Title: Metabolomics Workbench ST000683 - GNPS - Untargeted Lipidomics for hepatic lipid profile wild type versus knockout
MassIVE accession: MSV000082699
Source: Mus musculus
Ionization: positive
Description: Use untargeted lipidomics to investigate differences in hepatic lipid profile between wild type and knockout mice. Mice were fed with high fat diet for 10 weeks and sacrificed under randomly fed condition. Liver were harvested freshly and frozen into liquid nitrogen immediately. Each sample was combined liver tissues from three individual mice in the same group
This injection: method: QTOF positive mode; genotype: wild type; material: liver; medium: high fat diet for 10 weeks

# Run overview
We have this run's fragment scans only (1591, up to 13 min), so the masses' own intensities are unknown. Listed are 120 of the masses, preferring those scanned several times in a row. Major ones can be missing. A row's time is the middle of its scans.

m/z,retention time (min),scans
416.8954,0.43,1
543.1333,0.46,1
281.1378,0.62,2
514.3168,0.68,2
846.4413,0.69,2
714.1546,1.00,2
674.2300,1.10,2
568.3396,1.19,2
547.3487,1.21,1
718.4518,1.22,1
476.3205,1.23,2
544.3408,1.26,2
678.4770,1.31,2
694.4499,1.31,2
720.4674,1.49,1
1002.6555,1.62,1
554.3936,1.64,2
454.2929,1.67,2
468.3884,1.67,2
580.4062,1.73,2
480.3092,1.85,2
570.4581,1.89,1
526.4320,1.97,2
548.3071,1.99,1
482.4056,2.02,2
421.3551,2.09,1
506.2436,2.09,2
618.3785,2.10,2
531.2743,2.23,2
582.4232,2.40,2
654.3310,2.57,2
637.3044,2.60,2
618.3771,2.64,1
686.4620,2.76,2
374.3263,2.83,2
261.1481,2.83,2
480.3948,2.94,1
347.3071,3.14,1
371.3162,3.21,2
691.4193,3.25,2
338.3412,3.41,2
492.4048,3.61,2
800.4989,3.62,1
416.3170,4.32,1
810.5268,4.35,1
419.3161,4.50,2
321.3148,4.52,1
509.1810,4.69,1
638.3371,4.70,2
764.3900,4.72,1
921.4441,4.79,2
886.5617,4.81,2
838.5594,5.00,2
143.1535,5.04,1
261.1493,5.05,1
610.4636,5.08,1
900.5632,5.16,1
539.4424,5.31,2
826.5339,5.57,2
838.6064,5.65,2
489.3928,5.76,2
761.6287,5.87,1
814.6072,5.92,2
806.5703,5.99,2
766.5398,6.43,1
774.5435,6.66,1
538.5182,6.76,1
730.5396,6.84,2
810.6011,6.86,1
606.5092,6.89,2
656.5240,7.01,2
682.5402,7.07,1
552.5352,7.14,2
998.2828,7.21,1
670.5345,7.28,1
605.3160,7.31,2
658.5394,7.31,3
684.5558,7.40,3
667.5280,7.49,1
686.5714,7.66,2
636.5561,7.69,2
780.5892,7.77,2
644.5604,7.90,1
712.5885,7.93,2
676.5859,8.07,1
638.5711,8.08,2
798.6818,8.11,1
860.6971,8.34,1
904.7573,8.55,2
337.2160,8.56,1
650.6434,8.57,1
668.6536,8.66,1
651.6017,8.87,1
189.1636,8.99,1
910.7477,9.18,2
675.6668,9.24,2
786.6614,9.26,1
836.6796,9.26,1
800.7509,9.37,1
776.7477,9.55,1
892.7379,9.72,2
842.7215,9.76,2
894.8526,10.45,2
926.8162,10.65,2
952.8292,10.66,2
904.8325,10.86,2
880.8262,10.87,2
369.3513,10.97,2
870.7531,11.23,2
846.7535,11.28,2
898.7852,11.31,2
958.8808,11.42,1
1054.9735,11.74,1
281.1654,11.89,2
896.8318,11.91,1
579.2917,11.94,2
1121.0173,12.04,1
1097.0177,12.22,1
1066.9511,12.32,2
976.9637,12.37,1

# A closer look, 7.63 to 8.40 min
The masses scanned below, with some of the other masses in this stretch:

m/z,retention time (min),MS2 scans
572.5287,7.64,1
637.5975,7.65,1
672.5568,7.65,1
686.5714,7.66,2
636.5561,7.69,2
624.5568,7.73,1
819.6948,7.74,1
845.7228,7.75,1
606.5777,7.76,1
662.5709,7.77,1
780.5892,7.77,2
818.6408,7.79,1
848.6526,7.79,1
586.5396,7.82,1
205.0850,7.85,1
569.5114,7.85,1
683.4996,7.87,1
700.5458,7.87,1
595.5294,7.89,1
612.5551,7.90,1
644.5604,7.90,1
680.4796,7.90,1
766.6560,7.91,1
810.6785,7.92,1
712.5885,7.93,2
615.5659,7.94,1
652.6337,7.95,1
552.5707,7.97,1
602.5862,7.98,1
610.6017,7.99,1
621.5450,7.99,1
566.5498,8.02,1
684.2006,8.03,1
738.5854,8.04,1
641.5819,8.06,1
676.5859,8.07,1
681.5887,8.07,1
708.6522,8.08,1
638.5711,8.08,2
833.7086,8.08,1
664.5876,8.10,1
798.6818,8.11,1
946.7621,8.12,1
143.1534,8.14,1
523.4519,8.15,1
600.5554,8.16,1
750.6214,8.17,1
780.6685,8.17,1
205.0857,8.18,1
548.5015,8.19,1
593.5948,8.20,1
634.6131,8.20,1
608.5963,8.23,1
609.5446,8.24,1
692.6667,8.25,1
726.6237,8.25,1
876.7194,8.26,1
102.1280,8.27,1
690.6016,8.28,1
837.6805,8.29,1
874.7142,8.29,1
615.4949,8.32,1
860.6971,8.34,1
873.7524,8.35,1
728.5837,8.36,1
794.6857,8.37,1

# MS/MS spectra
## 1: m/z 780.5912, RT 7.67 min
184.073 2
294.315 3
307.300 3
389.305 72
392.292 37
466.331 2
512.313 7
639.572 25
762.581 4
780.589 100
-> A weak lead: PE O-40:5, C45H82NO7P, [M+H]+. (p = 0.52).
Peak assignments: m/z 307.300 C21H39O+; m/z 389.305 C25H41O3+; m/z 512.313 C27H47NO6P+; m/z 639.572 C43H75O3+ (loss of C2H8NO4P); m/z 762.581 C45H81NO6P+ (loss of H2O); m/z 780.589 C45H83NO7P+ (precursor)

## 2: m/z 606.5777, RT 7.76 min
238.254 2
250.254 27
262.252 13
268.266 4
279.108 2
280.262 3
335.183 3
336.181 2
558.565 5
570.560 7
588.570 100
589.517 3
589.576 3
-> A weak lead: Cer 39:2;O2, C39H75NO3, [M+H]+. (p = 0.55).
Peak assignments: m/z 250.254 C17H32N+; m/z 262.252 C18H32N+; m/z 570.560 C39H72NO+ (loss of 2 H2O); m/z 588.570 C39H74NO2+ (loss of H2O)

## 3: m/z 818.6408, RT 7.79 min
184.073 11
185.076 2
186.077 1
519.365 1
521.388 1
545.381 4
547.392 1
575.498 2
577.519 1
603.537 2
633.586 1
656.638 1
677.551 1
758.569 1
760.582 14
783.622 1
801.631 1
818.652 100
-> The ion is C47H90NNaO6P+. This ion alone may not settle the call.

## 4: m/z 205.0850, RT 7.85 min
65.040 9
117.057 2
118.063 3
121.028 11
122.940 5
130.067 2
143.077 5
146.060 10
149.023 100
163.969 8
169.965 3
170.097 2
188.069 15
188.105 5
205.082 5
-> Likely Monobutyl phthalate, CCCCOC(=O)c1ccccc1C(=O)O or a close isomer (C12H14O4, [M+H-H2O]+). (p = 0.80). Likely class: Benzene and substituted derivatives.
Peak assignments: m/z 121.028 C7H5O2+ (loss of C5H8O); m/z 149.023 C8H5O3+ (loss of C4H8)
Structure candidates for C12H14O4 [M+H-H2O]+, most likely first: 0.38 Monobutyl phthalate, CCCCOC(=O)c1ccccc1C(=O)O; 0.62 none of these

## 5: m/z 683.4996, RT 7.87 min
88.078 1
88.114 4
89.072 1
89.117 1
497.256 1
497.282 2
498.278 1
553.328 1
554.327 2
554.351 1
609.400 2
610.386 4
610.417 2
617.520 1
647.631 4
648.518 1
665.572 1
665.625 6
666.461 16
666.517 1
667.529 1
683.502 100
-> Tentative composition C41H72KO5+. This ion alone may not settle the call.

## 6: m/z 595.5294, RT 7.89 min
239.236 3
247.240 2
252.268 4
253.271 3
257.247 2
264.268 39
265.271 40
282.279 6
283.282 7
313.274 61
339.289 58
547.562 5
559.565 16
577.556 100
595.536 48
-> The ion is C37H71O5+. Some main peaks are unassigned, so the spectrum may be mixed.

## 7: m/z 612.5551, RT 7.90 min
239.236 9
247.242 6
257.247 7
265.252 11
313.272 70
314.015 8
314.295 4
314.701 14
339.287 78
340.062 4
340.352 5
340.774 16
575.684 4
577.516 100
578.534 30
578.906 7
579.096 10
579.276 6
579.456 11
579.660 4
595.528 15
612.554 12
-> Fragments are those of a diacylglycerol. Mass fits DG 16:0_18:1, C37H70O5, as [M+NH4]+.
Peak assignments: m/z 239.236 C16H31O+; m/z 247.242 C18H31+; m/z 257.247 C16H33O2+; m/z 265.252 C18H33O+; m/z 313.272 C19H37O3+; m/z 339.287 C21H39O3+; m/z 577.516 C37H69O4+ (loss of H2O + NH3); m/z 595.528 C37H71O5+ (loss of NH3); m/z 612.554 C37H74NO5+ (precursor)

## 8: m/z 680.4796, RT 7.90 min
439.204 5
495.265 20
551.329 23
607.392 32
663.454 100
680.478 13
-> Tentatively Tris(2,4-di-tert-butylphenyl)phosphate, CC(C)(C)c1ccc(OP(=O)(Oc2ccc(C(C)(C)C)cc2C(C)(C)C)Oc2ccc(C(C)(C)C)cc2C(C)(C)C)c(C(C)(C)C)c1 (C42H63O4P, [M+NH4]+). (p = 0.55). Likely class: Organic phosphoric acids and derivatives.
Peak assignments: m/z 439.204 C26H32O4P+; m/z 495.265 C30H40O4P+ (loss of C12H27N); m/z 551.329 C34H48O4P+ (loss of C8H19N); m/z 607.392 C38H56O4P+ (loss of C4H11N); m/z 663.454 C42H64O4P+ (loss of NH3); m/z 680.478 C42H67NO4P+ (precursor)
Structure candidates for C42H63O4P [M+NH4]+, most likely first: 0.55 Tris(2,4-di-tert-butylphenyl)phosphate, CC(C)(C)c1ccc(OP(=O)(Oc2ccc(C(C)(C)C)cc2C(C)(C)C)Oc2ccc(C(C)(C)C)cc2C(C)(C)C)c(C(C)(C)C)c1; 0.04 tris(3,5-ditert-butylphenyl) phosphate, CC(C)(C)c1cc(OP(=O)(Oc2cc(C(C)(C)C)cc(C(C)(C)C)c2)Oc2cc(C(C)(C)C)cc(C(C)(C)C)c2)cc(C(C)(C)C)c1; 0.41 none of these

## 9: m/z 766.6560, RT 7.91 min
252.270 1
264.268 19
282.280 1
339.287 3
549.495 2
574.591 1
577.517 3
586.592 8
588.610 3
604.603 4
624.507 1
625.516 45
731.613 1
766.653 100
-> Tentative composition C46H88NO7+.

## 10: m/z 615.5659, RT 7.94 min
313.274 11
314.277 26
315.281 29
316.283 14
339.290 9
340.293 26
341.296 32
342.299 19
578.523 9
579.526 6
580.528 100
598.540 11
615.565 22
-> Precursor loses NH3 to 598.540, H2O + NH3 to 580.528. Formula: undetermined. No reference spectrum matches.

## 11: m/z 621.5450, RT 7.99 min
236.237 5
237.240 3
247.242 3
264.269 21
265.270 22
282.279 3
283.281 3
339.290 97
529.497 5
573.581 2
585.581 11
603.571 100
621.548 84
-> The ion is C39H73O5+.

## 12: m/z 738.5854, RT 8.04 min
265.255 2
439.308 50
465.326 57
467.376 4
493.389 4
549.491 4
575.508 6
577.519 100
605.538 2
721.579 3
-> Tentative composition C43H80NO8+.
Peak assignments: m/z 439.308 C25H43O6+; m/z 467.376 C28H51O5+; m/z 577.519 C37H69O4+ (loss of C6H11NO4)

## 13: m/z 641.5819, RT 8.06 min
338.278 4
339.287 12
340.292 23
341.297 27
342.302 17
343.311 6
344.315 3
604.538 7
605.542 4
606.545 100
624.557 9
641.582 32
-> Tentative composition C38H77N2O5+. This ion alone may not settle the call. (p = 0.54).
Peak assignments: m/z 341.297 C23H37N2+; m/z 342.302 C20H40NO3+; m/z 343.311 C23H39N2+; m/z 606.545 C38H72NO4+ (loss of H2O + NH3); m/z 624.557 C38H74NO5+ (loss of NH3); m/z 641.582 C38H77N2O5+ (precursor)

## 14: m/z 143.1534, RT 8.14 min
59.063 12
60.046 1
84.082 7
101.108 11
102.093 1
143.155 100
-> Likely formula C8H18N2 ([M+H]+, ion C8H19N2+). (p = 0.87). Likely class: Organonitrogen compounds.
Peak assignments: m/z 84.082 C5H10N+ (loss of C3H9N); m/z 101.108 C5H13N2+ (loss of C3H6); m/z 143.155 C8H19N2+ (precursor)
Structure candidates for C8H18N2 [M+H]+, most likely first: 0.06 N,N'-di(propan-2-yl)ethene-1,2-diamine, CC(C)NC=CNC(C)C; 0.06 N,N'-di(propan-2-yl)ethanimidamide, CC(=NC(C)C)NC(C)C; 0.88 none of these

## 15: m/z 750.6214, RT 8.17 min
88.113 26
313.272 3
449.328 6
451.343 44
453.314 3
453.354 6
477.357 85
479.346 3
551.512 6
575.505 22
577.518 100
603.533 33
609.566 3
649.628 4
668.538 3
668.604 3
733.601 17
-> Tentative composition C45H84NO7+. (p = 0.77).
Peak assignments: m/z 88.113 C5H14N+; m/z 449.328 C27H45O5+; m/z 451.343 C27H47O5+; m/z 477.357 C29H49O5+; m/z 575.505 C37H67O4+ (loss of C8H17NO3); m/z 577.518 C37H69O4+ (loss of C8H15NO3); m/z 603.533 C39H71O4+ (loss of C6H13NO3); m/z 733.601 C45H81O7+ (loss of NH3)

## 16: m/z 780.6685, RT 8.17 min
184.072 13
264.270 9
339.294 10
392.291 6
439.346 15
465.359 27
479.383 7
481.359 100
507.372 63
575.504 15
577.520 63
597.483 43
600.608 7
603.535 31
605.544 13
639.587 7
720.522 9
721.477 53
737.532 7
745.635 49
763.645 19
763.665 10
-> Tentative composition C47H90NO7+. This scan alone may not settle the call.

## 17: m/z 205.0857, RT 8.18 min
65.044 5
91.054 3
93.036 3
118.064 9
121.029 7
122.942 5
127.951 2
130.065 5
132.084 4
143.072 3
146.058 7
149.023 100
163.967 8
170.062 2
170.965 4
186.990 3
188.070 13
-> Likely Monobutyl phthalate, CCCCOC(=O)c1ccccc1C(=O)O or a close isomer (C12H14O4, [M+H-H2O]+). (p = 0.80). Likely class: Benzene and substituted derivatives.
Peak assignments: m/z 121.029 C7H5O2+ (loss of C5H8O); m/z 149.023 C8H5O3+ (loss of C4H8)
Structure candidates for C12H14O4 [M+H-H2O]+, most likely first: 0.38 Monobutyl phthalate, CCCCOC(=O)c1ccccc1C(=O)O; 0.62 none of these

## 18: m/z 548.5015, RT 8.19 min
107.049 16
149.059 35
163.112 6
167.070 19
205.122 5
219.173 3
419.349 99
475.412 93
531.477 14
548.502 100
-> The ion is C35H66NO3+. (p = 1.00). Likely class: Fatty Acyls.
Peak assignments: m/z 107.049 C7H7O+; m/z 149.059 C9H9O2+; m/z 163.112 C11H15O+; m/z 167.070 C9H11O3+; m/z 205.122 C13H17O2+; m/z 475.412 C31H55O3+ (loss of C4H11N); m/z 531.477 C35H63O3+ (loss of NH3); m/z 548.502 C35H66NO3+ (precursor)

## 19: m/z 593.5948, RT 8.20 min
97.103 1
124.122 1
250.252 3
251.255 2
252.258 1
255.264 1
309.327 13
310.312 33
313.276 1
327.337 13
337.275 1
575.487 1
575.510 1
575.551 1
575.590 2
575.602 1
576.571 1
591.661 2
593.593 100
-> Formula candidates: C38H77N2O2+ 0.67. If right, neutral C38H76N2O2, [M+H]+. Under C38H77N2O2+: assigned product ions: 575.590 C38H75N2O+, 327.337 C20H43N2O+, 310.312 C20H40NO+, 309.327 C20H41N2+, 250.252 C17H32N+. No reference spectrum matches.

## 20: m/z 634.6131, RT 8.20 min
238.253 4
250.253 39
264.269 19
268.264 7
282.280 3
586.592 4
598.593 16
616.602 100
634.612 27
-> Likely formula C41H79NO3 ([M+H]+, ion C41H80NO3+). (p = 0.99).
Peak assignments: m/z 250.253 C17H32N+; m/z 264.269 C18H34N+; m/z 268.264 C17H34NO+; m/z 586.592 C40H76NO+ (loss of CH4O2); m/z 598.593 C41H76NO+ (loss of 2 H2O); m/z 616.602 C41H78NO2+ (loss of H2O); m/z 634.612 C41H80NO3+ (precursor)

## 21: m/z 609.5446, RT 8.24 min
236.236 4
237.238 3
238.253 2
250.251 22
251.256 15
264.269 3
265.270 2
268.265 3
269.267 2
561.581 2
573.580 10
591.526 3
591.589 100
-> Tentative composition C38H73O5+. Some main peaks are unassigned, so the spectrum may be mixed.

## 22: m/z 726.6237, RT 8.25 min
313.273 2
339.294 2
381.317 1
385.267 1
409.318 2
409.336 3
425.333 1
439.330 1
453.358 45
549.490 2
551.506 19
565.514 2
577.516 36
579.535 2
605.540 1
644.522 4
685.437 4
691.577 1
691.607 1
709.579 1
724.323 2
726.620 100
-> Tentative composition C43H84NO7+.
Peak assignments: m/z 313.273 C19H37O3+; m/z 453.358 C27H49O5+; m/z 549.490 C35H65O4+ (loss of C8H19NO3); m/z 551.506 C35H67O4+ (loss of C8H17NO3); m/z 577.516 C37H69O4+ (loss of C6H15NO3); m/z 579.535 C37H71O4+ (loss of C6H13NO3); m/z 726.620 C43H84NO7+ (precursor)

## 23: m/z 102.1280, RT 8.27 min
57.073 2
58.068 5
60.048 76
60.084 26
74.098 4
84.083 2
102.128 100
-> Tentative composition C6H16N+.

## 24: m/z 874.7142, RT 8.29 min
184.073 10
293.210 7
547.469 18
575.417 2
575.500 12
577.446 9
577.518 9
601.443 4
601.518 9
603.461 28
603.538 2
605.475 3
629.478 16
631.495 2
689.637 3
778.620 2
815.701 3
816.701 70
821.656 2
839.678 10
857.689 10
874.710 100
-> Precursor loses NH3 to 857.689, H2O + NH3 to 839.678. Formula: undetermined. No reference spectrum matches.

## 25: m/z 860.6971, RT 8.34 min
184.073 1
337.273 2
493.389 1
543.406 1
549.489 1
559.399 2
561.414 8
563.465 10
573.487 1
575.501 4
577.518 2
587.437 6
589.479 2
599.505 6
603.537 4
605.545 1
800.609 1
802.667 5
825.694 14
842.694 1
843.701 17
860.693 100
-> Tentative composition C52H94NO8+. (p = 0.56).
Peak assignments: m/z 337.273 C21H37O3+; m/z 493.389 C30H53O5+; m/z 543.406 C34H55O5+; m/z 549.489 C35H65O4+; m/z 559.399 C34H55O6+; m/z 561.414 C34H57O6+; m/z 563.465 C35H63O5+; m/z 573.487 C37H65O4+; m/z 575.501 C37H67O4+; m/z 577.518 C37H69O4+; m/z 589.479 C37H65O5+; m/z 599.505 C39H67O4+; m/z 603.537 C39H71O4+; m/z 802.667 C50H90O7+•; m/z 860.693 C52H94NO8+ (precursor)

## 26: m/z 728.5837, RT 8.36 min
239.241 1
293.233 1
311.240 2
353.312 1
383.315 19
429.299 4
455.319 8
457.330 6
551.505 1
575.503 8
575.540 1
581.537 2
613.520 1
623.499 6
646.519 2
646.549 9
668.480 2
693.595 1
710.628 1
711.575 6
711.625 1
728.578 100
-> The ion is C45H78NO6+. This scan alone may not settle the call. (p = 0.93).
Peak assignments: m/z 293.233 C15H33O5+; m/z 383.315 C23H43O4+; m/z 429.299 C27H41O4+; m/z 457.330 C29H45O4+; m/z 551.505 C35H67O4+ (loss of C10H11NO2); m/z 575.503 C37H67O4+ (loss of C8H11NO2); m/z 575.540 C38H71O3+ (loss of C7H7NO3); m/z 613.520 C40H69O4+ (loss of C5H9NO2); m/z 623.499 C41H67O4+ (loss of C4H11NO2); m/z 646.519 C43H68NO3+; m/z 646.549 C41H74O5+•; m/z 711.575 C45H77NO5+•; m/z 728.578 C45H78NO6+ (precursor)

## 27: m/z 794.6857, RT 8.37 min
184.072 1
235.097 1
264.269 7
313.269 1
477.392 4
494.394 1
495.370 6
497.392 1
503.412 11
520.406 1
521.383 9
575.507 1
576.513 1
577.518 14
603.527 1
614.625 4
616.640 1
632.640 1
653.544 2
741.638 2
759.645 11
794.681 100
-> Tentative composition C48H92NO7+. (p = 0.54).
Peak assignments: m/z 235.097 C13H15O4+; m/z 264.269 C18H34N+; m/z 477.392 C30H53O4+; m/z 495.370 C29H51O6+; m/z 575.507 C37H67O4+; m/z 577.518 C37H69O4+; m/z 614.625 C42H80NO+ (loss of C6H12O6); m/z 616.640 C42H82NO+ (loss of C6H10O6); m/z 741.638 C48H85O5+ (loss of 2 H2O + NH3); m/z 759.645 C48H87O6+ (loss of H2O + NH3); m/z 794.681 C48H92NO7+ (precursor)

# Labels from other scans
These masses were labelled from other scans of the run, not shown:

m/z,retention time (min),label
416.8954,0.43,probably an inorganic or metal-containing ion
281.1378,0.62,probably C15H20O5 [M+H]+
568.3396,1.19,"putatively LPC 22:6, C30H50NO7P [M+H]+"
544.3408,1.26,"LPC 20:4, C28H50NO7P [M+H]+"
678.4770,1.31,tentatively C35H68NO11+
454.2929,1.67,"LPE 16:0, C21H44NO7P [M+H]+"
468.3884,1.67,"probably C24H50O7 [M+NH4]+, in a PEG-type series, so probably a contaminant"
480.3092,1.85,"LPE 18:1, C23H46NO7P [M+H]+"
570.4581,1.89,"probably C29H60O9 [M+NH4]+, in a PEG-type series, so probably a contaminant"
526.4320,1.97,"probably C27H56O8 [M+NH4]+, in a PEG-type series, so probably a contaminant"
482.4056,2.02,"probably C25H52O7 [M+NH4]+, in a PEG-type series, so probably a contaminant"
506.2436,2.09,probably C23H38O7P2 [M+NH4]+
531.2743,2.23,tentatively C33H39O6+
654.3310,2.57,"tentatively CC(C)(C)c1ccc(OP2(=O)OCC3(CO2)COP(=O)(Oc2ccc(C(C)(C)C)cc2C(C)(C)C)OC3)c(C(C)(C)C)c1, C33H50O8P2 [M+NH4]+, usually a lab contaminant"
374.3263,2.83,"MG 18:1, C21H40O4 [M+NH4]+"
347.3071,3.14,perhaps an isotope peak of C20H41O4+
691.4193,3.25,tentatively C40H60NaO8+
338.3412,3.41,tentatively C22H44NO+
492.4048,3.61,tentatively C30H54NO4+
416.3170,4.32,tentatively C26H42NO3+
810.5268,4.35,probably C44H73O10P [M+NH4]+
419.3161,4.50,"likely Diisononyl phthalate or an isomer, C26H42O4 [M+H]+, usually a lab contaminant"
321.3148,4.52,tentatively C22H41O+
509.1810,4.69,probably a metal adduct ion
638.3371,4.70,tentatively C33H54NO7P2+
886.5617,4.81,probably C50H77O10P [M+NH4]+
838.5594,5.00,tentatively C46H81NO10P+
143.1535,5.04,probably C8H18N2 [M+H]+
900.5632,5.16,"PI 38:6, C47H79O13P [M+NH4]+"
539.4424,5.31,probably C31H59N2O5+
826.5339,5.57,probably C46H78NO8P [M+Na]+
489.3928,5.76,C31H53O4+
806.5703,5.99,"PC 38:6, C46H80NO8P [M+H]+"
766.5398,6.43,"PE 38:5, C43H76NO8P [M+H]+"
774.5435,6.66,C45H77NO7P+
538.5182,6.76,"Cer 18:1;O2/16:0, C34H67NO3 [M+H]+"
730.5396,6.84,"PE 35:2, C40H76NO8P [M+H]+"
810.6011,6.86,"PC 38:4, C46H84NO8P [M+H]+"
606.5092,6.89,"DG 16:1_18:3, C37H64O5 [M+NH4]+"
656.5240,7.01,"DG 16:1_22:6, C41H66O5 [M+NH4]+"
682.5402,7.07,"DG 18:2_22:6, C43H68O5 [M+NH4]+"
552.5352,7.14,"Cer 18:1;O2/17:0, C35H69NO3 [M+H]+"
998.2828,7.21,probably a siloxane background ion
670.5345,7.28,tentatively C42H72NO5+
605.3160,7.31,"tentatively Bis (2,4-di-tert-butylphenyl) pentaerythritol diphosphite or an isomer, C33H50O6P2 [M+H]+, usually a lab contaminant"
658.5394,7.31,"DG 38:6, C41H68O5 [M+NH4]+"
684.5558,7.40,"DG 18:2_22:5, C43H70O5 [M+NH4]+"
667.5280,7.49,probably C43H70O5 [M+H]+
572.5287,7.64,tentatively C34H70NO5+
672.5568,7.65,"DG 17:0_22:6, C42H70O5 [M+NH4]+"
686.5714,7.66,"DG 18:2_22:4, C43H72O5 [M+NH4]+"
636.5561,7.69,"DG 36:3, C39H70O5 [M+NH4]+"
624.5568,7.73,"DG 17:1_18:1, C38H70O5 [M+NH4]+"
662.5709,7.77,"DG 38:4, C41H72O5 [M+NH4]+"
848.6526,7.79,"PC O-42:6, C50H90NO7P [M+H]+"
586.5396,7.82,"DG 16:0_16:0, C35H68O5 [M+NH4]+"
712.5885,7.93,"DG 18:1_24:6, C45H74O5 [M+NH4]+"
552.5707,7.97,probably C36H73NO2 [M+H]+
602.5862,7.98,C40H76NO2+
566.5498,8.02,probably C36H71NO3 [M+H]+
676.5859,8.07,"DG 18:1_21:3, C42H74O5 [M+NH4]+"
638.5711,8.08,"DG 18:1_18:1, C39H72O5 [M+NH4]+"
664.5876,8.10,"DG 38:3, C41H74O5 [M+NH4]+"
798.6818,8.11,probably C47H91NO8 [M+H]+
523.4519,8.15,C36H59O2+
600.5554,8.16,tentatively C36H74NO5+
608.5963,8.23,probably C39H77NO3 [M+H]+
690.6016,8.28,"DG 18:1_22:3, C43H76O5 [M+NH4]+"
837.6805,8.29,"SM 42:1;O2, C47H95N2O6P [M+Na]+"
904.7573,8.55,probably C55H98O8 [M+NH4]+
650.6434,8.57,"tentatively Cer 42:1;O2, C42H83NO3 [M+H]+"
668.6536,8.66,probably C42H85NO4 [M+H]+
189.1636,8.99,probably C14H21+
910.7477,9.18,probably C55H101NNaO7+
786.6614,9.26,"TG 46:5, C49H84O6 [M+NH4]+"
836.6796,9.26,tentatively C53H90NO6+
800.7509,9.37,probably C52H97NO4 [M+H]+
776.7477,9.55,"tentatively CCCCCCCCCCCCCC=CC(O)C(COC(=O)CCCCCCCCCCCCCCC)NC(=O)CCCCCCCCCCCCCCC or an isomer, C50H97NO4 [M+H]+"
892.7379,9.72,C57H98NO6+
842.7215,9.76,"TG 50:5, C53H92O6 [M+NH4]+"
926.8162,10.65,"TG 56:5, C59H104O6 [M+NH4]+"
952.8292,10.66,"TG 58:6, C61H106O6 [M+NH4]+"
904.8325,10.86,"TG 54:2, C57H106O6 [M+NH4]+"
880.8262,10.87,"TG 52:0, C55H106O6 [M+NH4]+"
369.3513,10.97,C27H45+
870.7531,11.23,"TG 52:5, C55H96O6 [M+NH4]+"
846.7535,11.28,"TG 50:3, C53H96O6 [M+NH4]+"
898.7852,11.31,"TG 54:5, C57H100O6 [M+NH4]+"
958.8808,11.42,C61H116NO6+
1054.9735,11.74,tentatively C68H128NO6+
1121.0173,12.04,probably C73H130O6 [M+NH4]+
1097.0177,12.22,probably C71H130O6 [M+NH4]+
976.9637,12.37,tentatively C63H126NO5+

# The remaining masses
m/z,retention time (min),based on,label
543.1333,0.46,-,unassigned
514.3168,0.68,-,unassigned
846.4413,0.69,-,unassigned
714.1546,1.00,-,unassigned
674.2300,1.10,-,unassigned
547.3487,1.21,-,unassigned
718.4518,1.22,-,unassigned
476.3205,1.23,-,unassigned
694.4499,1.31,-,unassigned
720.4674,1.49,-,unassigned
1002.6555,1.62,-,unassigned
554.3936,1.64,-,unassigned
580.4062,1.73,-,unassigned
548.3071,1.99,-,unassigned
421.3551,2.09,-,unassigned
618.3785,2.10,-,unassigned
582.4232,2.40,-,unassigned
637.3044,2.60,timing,"probably [M+H]+ of the molecule that gives 654.3310 (C33H50O8P2), usually a lab contaminant"
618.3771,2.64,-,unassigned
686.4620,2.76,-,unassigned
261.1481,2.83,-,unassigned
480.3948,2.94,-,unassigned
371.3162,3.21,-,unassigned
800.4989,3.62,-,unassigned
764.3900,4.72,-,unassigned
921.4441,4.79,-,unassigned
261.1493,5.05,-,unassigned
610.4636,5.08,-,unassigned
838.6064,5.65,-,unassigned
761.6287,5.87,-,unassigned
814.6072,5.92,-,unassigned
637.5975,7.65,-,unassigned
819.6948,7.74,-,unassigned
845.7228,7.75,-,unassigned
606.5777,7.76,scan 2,"tentatively Cer 39:2;O2, C39H75NO3 [M+H]+"
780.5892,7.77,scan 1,"tentatively PE O-40:5, C45H82NO7P [M+H]+"
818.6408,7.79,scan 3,probably C47H90NNaO6P+
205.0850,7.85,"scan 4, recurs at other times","likely Monobutyl phthalate or an isomer, C12H14O4 [M+H-H2O]+, usually a lab contaminant (perhaps background, or a peak's tail)"
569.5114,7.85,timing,probably [M+H]+ of the molecule that gives 586.5396 (DG 16:0_16:0)
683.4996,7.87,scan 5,tentatively C41H72KO5+
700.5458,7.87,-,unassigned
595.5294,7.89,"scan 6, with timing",probably [M+H]+ of the molecule that gives 612.5551 (DG 16:0_18:1)
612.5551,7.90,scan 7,"DG 16:0_18:1, C37H70O5 [M+NH4]+"
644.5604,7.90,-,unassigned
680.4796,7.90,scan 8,"tentatively Tris(2,4-di-tert-butylphenyl)phosphate, C42H63O4P [M+NH4]+, usually a lab contaminant"
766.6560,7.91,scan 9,tentatively C46H88NO7+
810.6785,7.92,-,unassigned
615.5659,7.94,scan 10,unassigned
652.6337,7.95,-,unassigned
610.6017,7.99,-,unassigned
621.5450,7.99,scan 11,probably C39H73O5+
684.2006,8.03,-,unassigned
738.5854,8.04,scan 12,tentatively C43H80NO8+
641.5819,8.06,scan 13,tentatively C38H77N2O5+
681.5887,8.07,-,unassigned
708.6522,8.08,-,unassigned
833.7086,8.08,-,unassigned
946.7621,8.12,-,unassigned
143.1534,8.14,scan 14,probably C8H18N2 [M+H]+
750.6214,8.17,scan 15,tentatively C45H84NO7+
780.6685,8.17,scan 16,tentatively C47H90NO7+
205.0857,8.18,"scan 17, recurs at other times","likely Monobutyl phthalate or an isomer, C12H14O4 [M+H-H2O]+, usually a lab contaminant (perhaps background, or a peak's tail)"
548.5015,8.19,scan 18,C35H66NO3+
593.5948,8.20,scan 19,unassigned
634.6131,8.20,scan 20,probably C41H79NO3 [M+H]+
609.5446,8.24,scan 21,tentatively C38H73O5+ (the spectrum may be mixed)
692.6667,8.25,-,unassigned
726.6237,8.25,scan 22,tentatively C43H84NO7+
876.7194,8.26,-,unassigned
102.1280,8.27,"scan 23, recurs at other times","tentatively C6H16N+ (perhaps background, or a peak's tail)"
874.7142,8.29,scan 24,unassigned
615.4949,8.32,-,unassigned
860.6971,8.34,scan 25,tentatively C52H94NO8+
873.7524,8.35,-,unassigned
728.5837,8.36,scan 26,probably C45H78NO6+
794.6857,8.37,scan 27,tentatively C48H92NO7+
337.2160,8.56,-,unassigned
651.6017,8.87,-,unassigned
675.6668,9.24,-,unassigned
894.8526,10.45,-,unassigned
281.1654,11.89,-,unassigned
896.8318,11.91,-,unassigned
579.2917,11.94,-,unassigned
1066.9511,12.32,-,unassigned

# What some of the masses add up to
- At 2.57 min, 2 masses probably come from one molecule, tentatively CC(C)(C)c1ccc(OP2(=O)OCC3(CO2)COP(=O)(Oc2ccc(C(C)(C)C)cc2C(C)(C)C)OC3)c(C(C)(C)C)c1 (C33H50O8P2), usually a lab contaminant: 654.3310 [M+NH4]+ and 637.3044 [M+H]+.
- At 7.82 min, 2 masses probably come from one molecule, DG 16:0_16:0 (C35H68O5): 586.5396 [M+NH4]+ and 569.5114 [M+H]+.
- At 7.90 min, 2 masses probably come from one molecule, DG 16:0_18:1 (C37H70O5): 612.5551 [M+NH4]+ and 595.5294 [M+H]+.